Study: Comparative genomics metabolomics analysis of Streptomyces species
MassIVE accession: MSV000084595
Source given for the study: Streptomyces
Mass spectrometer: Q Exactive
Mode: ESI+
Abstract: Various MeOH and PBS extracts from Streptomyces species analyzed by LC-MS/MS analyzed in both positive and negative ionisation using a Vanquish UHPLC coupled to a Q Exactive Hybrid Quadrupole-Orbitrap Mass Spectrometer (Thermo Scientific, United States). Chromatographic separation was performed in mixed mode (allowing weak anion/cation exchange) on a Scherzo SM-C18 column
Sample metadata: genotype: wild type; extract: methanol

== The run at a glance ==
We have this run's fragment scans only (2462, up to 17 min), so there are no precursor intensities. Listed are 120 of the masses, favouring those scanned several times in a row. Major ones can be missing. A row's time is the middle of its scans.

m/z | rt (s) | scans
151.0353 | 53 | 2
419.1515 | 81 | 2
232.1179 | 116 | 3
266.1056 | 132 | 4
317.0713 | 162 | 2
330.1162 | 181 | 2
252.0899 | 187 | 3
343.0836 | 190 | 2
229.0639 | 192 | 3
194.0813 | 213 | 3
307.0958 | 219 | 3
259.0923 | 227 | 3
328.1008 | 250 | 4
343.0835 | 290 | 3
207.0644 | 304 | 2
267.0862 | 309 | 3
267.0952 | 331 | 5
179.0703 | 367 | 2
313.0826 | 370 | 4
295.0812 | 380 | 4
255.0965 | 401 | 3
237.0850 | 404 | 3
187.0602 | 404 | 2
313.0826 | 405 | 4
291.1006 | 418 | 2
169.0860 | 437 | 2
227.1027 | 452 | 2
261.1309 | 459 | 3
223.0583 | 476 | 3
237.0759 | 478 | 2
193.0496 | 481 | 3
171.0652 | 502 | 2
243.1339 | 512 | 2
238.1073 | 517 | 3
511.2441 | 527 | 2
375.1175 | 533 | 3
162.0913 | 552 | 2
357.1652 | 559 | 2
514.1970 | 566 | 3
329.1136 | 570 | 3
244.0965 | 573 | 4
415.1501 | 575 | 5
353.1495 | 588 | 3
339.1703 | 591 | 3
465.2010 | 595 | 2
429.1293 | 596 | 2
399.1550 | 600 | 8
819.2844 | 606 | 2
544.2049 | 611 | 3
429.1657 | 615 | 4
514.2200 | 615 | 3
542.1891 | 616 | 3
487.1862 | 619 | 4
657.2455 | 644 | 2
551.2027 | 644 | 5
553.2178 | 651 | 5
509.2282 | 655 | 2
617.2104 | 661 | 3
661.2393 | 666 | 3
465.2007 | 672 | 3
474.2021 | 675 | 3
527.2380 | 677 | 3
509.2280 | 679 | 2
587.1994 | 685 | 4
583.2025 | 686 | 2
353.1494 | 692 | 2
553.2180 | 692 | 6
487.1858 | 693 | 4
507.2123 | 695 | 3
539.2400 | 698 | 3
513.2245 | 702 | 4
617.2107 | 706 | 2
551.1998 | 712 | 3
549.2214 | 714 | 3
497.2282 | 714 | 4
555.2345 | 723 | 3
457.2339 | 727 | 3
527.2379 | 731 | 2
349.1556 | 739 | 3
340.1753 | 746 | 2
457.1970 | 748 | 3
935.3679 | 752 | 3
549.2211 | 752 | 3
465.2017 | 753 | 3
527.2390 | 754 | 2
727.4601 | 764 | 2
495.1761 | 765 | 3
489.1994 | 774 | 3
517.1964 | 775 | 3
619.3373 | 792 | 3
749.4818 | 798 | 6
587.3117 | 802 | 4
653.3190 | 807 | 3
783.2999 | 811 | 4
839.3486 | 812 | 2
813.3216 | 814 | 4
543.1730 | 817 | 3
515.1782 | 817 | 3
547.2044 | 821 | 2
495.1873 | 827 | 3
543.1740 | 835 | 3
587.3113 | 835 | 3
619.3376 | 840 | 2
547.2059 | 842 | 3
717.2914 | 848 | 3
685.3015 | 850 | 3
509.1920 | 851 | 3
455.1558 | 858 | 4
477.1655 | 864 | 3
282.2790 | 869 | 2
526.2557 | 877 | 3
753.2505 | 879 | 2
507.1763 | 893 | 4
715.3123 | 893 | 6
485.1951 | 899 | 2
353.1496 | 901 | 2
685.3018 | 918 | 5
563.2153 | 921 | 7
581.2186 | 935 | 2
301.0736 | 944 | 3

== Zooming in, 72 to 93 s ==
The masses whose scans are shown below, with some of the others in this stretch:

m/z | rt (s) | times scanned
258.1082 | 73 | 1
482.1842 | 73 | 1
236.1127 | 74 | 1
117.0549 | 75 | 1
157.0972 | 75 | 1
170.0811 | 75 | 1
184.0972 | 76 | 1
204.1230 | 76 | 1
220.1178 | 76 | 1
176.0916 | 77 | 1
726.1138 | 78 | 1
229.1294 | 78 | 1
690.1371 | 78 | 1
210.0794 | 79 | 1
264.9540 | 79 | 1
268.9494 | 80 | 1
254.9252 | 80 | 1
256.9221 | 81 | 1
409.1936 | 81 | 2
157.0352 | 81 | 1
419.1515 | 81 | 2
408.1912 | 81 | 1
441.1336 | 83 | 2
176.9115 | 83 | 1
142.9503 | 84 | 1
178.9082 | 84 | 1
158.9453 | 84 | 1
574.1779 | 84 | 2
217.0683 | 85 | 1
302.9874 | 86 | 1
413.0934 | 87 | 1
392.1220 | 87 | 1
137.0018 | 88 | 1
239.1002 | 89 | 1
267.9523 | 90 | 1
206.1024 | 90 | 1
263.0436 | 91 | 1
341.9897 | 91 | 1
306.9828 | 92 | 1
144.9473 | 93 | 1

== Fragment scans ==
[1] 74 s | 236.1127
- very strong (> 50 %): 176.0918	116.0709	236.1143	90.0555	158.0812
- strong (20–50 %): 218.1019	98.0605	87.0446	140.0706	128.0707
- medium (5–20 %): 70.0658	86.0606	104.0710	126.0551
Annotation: Ion C9H18NO6+, likely [M+H]+ of C9H17NO6; structure open. Class: Carboxylic acids and derivatives.
Assigned peaks: 236.1143 = precursor; 218.1019 = C9H16NO5+ (H2O lost); 176.0918 = C7H14NO4+ (C2H4O2 lost); 158.0812 = C7H12NO3+ (C2H6O3 lost); 140.0706 = C7H10NO2+; 128.0707 = C6H10NO2+ (C3H8O4 lost); 126.0551 = C6H8NO2+; 116.0709 = C5H10NO2+ (C4H8O4 lost); 104.0710 = C4H10NO2+ (C5H8O4 lost); 98.0605 = C5H8NO+ (C4H10O5 lost); 90.0555 = C3H8NO2+ (C6H10O4 lost); 87.0446 = C4H7O2+ (C5H11NO4 lost); 86.0606 = C4H8NO+ (C5H10O5 lost); 70.0658 = C4H8N+ (C5H10O6 lost)

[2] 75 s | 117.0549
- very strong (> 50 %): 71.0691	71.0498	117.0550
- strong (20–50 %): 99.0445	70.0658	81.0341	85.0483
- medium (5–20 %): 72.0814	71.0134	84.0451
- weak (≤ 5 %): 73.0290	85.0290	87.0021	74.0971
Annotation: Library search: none. Formula: undetermined. Neutral losses: H2O to 99.0445, 2 H2O to 81.0341, CH2O2 to 71.0498. By mass alone: 99.0445 C5H7O2+, 71.0134 C3H3O2+.

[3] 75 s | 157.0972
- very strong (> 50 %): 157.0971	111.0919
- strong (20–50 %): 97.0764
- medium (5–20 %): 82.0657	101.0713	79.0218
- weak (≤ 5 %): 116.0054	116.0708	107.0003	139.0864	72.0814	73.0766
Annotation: Ion C7H13N2O2+, likely [M+H]+ of C7H12N2O2; structure open. Class: Carboxylic acids and derivatives.
Assigned peaks: 157.0971 = precursor; 111.0919 = C6H11N2+ (CH2O2 lost); 101.0713 = C4H9N2O+ (C3H4O lost); 97.0764 = C5H9N2+ (C2H4O2 lost); 82.0657 = C5H8N+ (C2H5NO2 lost)
Structure candidates for C7H12N2O2 [M+H]+, most likely first: 2-ethyl-1,4,5,6-tetrahydropyrimidine-6-carboxylic acid, CCC1=NCCC(C(=O)O)N1 (39%); 2-[(4-imino-3-methylbutan-2-ylidene)amino]acetic acid, CC(=NCC(=O)O)C(C)C=N (3%); other (58%)

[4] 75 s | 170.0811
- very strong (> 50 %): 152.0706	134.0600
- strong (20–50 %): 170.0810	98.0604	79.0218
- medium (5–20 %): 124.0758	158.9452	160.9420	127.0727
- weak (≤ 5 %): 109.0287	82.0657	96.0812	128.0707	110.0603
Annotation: The ion is C8H12NO3+.
Assigned peaks: 170.0810 = precursor; 152.0706 = C8H10NO2+ (H2O lost); 134.0600 = C8H8NO+ (2 H2O lost); 124.0758 = C7H10NO+ (CH2O2 lost); 109.0287 = C6H5O2+ (C2H7NO lost); 98.0604 = C5H8NO+ (C3H4O2 lost)

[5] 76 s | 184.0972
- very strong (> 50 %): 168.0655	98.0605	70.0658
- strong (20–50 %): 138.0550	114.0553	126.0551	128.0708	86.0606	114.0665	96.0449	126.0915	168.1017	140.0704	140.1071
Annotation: The ion is C9H14NO3+.
Assigned peaks: 168.0655 = C8H10NO3+ (CH4 lost); 140.1071 = C8H14NO+ (CO2 lost); 140.0704 = C7H10NO2+ (C2H4O lost); 138.0550 = C7H8NO2+ (C2H6O lost); 128.0708 = C6H10NO2+ (C3H4O lost); 126.0915 = C7H12NO+ (C2H2O2 lost); 126.0551 = C6H8NO2+ (C3H6O lost); 114.0553 = C5H8NO2+ (C4H6O lost); 98.0605 = C5H8NO+ (C4H6O2 lost); 96.0449 = C5H6NO+ (C4H8O2 lost); 86.0606 = C4H8NO+ (C5H6O2 lost); 70.0658 = C4H8N+ (C5H6O3 lost)

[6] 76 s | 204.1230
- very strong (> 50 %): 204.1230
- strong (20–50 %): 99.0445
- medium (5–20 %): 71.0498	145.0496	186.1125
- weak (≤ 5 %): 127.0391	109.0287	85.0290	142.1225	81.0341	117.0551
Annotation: The ion is C9H18NO4+.
Assigned peaks: 204.1230 = precursor; 186.1125 = C9H16NO3+ (H2O lost); 145.0496 = C6H9O4+ (C3H9N lost); 127.0391 = C6H7O3+; 109.0287 = C6H5O2+; 99.0445 = C5H7O2+ (C4H11NO2 lost); 85.0290 = C4H5O2+ (C5H13NO2 lost); 71.0498 = C4H7O+ (C5H11NO3 lost)

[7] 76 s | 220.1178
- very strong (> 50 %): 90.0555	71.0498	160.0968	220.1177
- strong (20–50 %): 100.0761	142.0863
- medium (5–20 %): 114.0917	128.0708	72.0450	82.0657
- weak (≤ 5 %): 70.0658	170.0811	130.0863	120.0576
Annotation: Ion C9H18NO5+, likely [M+H]+ of C9H17NO5; structure open.
Assigned peaks: 220.1177 = precursor; 160.0968 = C7H14NO3+ (C2H4O2 lost); 142.0863 = C7H12NO2+ (C2H6O3 lost); 128.0708 = C6H10NO2+ (C3H8O3 lost); 114.0917 = C6H12NO+ (C3H6O4 lost); 100.0761 = C5H10NO+ (C4H8O4 lost); 90.0555 = C3H8NO2+ (C6H10O3 lost); 82.0657 = C5H8N+ (C4H10O5 lost); 72.0450 = C3H6NO+ (C6H12O4 lost); 71.0498 = C4H7O+ (C5H11NO4 lost); 70.0658 = C4H8N+ (C5H10O5 lost)
Structure candidates for C9H17NO5 [M+H]+, most likely first: pantothenic acid, CC(C)(CO)C(O)C(=O)NCCC(=O)O (27%); other (73%)

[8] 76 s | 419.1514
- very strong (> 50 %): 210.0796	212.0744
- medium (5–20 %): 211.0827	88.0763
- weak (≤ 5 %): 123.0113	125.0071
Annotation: The ion is C14H31N2O8S2+. Class: Oxazinanes.
Assigned peaks: 212.0744 = C10H14NO2S+; 210.0796 = C7H16NO4S+; 88.0763 = C4H10NO+

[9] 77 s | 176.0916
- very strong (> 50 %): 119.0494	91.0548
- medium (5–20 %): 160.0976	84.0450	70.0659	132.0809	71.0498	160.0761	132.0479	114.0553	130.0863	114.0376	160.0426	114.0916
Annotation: Ion C7H14NO4+, likely [M+H]+ of C7H13NO4; structure open. Some main peaks are unassigned, so the spectrum may be mixed.

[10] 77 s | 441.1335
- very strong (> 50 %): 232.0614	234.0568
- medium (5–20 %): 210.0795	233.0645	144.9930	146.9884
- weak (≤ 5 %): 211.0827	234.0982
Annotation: Ion formula probably C14H30N2NaO8S2+. Class: Oxazinanes.
Assigned peaks: 210.0795 = C7H16NO4S+; 144.9930 = C3H6NaO3S+

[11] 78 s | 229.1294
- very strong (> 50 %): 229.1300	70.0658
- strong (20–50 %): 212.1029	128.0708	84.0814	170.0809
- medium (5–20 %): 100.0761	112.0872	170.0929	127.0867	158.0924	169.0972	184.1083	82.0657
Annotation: Ion C9H17N4O3+, likely [M+H]+ of C9H16N4O3; structure open. Class: Carboxylic acids and derivatives.
Assigned peaks: 229.1300 = precursor; 212.1029 = C9H14N3O3+ (NH3 lost); 184.1083 = C8H14N3O2+ (CH3NO lost); 170.0929 = C7H12N3O2+ (C2H5NO lost); 170.0809 = C8H12NO3+ (CH5N3 lost); 169.0972 = C8H13N2O2+ (CH4N2O lost); 158.0924 = C6H12N3O2+ (C3H5NO lost); 128.0708 = C6H10NO2+ (C3H7N3O lost); 127.0867 = C6H11N2O+ (C3H6N2O2 lost); 112.0872 = C5H10N3+ (C4H7NO3 lost); 100.0761 = C5H10NO+ (C4H7N3O2 lost); 84.0814 = C5H10N+ (C4H7N3O3 lost); 82.0657 = C5H8N+ (C4H9N3O3 lost); 70.0658 = C4H8N+ (C5H9N3O3 lost)

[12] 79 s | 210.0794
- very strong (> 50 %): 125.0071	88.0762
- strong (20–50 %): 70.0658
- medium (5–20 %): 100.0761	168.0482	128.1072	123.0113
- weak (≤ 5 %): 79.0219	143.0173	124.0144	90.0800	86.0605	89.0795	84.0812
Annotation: Ion formula probably C7H16NO4S+.
Assigned peaks: 143.0173 = C6H7O2S+; 128.1072 = C7H14NO+ (H2O3S lost); 123.0113 = C3H7O3S+ (C4H9NO lost); 100.0761 = C5H10NO+ (C2H6O3S lost); 88.0762 = C4H10NO+ (C3H6O3S lost); 79.0219 = C2H7OS+ (C5H9NO3 lost); 70.0658 = C4H8N+ (C3H8O4S lost)

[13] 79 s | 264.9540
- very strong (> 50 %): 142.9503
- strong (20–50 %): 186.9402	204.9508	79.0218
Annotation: Likely inorganic or metal-containing ion.

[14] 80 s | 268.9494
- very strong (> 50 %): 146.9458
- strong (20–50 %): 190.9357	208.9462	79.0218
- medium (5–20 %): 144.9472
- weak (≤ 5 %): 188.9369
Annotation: Likely inorganic or metal-containing ion.

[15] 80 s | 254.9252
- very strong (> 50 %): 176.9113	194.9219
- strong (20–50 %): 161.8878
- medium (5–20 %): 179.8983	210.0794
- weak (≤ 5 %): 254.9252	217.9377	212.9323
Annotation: Ion formula probably C3H6NaO6P2S+.
Assigned peaks: 254.9252 = precursor; 194.9219 = CH2NaO6P2+ (C2H4S lost); 176.9113 = CNaO5P2+ (C2H6OS lost)

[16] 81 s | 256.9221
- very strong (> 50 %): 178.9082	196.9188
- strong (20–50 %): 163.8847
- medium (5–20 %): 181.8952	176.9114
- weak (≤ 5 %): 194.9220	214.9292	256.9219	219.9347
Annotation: Ion formula probably C3H6NaO6P2S+. The selected precursor is its M+2 isotope peak.

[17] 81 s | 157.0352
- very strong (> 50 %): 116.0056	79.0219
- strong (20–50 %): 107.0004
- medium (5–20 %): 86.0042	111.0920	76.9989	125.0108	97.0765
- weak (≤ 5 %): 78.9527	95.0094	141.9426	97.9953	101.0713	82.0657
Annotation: Ion formula probably C4H13O2S2+. The call may need more than this one scan. Some main peaks are unassigned, so the spectrum may be mixed.

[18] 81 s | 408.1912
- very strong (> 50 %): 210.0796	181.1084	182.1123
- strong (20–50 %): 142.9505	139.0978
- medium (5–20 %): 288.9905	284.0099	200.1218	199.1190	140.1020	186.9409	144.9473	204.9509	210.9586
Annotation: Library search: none. Ranked ion formulas (unconfirmed): C15H30N5O6S+, score 0.12. By mass alone: 139.0978 C6H11N4+.

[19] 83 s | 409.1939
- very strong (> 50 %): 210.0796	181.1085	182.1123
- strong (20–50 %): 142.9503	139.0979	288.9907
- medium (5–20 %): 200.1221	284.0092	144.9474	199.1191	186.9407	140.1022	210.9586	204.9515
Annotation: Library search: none. Formula: undetermined. By mass alone: 139.0979 C6H11N4+.

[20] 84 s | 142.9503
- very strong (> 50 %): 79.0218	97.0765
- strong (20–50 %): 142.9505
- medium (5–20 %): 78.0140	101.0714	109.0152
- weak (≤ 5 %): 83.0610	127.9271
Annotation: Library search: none. Formula: undetermined.

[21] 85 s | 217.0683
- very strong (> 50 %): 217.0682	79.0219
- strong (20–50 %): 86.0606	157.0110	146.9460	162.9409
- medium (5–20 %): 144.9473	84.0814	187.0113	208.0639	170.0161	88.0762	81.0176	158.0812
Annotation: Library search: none. Formula: undetermined. By mass alone: 86.0606 C4H8NO+.

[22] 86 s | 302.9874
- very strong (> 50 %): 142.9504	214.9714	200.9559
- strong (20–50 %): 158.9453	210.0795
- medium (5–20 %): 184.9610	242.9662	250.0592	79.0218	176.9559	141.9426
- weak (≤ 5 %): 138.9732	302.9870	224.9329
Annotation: Likely inorganic or metal-containing ion.

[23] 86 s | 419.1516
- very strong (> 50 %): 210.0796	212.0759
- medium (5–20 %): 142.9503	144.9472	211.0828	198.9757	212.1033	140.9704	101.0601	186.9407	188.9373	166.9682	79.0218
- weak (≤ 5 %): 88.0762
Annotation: The ion is C14H31N2O8S2+. Class: Oxazinanes.
Assigned peaks: 210.0796 = C7H16NO4S+; 142.9503 = C4HNOS2+•; 101.0601 = C5H9O2+; 88.0762 = C4H10NO+; 79.0218 = C2H7OS+

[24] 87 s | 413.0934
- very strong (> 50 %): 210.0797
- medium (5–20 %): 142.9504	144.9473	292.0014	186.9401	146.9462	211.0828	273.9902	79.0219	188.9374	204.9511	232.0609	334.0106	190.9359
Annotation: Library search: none. Formula: undetermined.

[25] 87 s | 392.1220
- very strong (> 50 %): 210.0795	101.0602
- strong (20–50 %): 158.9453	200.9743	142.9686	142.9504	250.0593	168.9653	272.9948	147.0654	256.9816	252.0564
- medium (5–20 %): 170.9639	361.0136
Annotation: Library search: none. Formula: undetermined. By mass alone: 147.0654 C6H11O4+, 101.0602 C5H9O2+.

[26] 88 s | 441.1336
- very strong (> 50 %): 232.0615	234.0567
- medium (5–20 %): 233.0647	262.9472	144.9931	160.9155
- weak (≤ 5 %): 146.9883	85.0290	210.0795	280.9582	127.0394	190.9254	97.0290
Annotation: Ion formula probably C14H30N2NaO8S2+. Class: Oxazinanes.
Assigned peaks: 144.9931 = C3H6NaO3S+; 85.0290 = C4H5O2+

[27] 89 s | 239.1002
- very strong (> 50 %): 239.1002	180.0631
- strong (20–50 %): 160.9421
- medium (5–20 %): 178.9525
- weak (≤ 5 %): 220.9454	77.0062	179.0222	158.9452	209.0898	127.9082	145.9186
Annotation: Ion C9H16N2NaO4+, likely [M+Na]+ of C9H16N2O4; structure open. A better scan would help confirm this.
Assigned peaks: 239.1002 = precursor; 180.0631 = C7H11NNaO3+ (C2H5NO lost)
Structure candidates for C9H16N2O4 [M+Na]+, most likely first: 2,5-Bis(acetylamino)pentanoic acid, CC(=O)NCCCC(NC(C)=O)C(=O)O (12%); other (88%)

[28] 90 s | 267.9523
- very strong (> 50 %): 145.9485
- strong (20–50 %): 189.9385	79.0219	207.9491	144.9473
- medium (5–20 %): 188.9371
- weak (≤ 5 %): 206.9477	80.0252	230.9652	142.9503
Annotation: Likely inorganic or metal-containing ion.

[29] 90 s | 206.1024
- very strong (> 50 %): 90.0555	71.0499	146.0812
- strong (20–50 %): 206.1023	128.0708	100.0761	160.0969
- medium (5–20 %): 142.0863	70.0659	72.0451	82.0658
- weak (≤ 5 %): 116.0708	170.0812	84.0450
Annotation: Ion C8H16NO5+, likely [M+H]+ of C8H15NO5; structure open.
Assigned peaks: 206.1023 = precursor; 170.0812 = C8H12NO3+ (2 H2O lost); 160.0969 = C7H14NO3+ (CH2O2 lost); 146.0812 = C6H12NO3+ (C2H4O2 lost); 142.0863 = C7H12NO2+ (CH2O2 + H2O lost); 128.0708 = C6H10NO2+ (C2H6O3 lost); 116.0708 = C5H10NO2+ (C3H6O3 lost); 100.0761 = C5H10NO+ (C3H6O4 lost); 90.0555 = C3H8NO2+ (C5H8O3 lost); 82.0658 = C5H8N+ (C3H8O5 lost); 72.0451 = C3H6NO+ (C5H10O4 lost); 71.0499 = C4H7O+ (C4H9NO4 lost); 70.0659 = C4H8N+ (C4H8O5 lost)
Structure candidates for C8H15NO5 [M+H]+, most likely first: 3-[(2,3-dihydroxy-3-methylbutanoyl)amino]propanoic acid, CC(C)(O)C(O)C(=O)NCCC(=O)O (36%); other (64%)

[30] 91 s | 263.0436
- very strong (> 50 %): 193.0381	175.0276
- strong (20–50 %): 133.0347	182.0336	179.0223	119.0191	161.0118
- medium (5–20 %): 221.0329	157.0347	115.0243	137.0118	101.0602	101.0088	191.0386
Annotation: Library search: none. Formula: undetermined. Neutral losses: C2H2O to 221.0329. By mass alone: 101.0602 C5H9O2+.

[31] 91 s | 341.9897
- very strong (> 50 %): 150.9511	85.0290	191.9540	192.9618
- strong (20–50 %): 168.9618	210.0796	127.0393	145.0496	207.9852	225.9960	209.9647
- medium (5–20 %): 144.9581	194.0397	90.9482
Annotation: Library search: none. Formula: undetermined. By mass alone: 127.0393 C6H7O3+, 85.0290 C4H5O2+.

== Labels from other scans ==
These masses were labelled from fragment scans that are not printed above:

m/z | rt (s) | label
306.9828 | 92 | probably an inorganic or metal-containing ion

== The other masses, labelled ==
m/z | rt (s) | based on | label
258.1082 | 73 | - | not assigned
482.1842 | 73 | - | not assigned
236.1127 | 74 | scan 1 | probably C9H17NO6 [M+H]+
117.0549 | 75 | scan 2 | not assigned
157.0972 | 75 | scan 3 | probably C7H12N2O2 [M+H]+
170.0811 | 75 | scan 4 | C8H12NO3+
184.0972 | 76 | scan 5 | C9H14NO3+
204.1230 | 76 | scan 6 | C9H18NO4+
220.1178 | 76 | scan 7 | probably C9H17NO5 [M+H]+
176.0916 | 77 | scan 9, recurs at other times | probably C7H13NO4 [M+H]+ (the spectrum may be mixed) (perhaps background, or a peak's tail)
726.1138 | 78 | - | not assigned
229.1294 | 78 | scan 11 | probably C9H16N4O3 [M+H]+
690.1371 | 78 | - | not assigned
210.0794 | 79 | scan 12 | tentatively C7H16NO4S+
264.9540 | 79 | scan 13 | probably an inorganic or metal-containing ion
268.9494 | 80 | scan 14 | probably an inorganic or metal-containing ion
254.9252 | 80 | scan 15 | tentatively C3H6NaO6P2S+
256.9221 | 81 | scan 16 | perhaps an isotope peak of C3H6NaO6P2S+
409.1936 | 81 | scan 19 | not assigned
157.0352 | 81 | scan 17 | tentatively C4H13O2S2+ (the spectrum may be mixed)
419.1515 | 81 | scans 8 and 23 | C14H31N2O8S2+
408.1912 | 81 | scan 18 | not assigned
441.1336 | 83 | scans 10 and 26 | tentatively C14H30N2NaO8S2+
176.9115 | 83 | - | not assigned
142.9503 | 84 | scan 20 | not assigned
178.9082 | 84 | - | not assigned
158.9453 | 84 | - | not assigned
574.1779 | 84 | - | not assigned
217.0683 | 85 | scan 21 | not assigned
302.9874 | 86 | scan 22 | probably an inorganic or metal-containing ion
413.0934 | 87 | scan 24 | not assigned
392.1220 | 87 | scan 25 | not assigned
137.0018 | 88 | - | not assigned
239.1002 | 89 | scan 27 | probably C9H16N2O4 [M+Na]+
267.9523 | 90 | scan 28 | probably an inorganic or metal-containing ion
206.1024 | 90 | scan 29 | probably C8H15NO5 [M+H]+
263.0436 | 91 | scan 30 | not assigned
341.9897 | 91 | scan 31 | not assigned
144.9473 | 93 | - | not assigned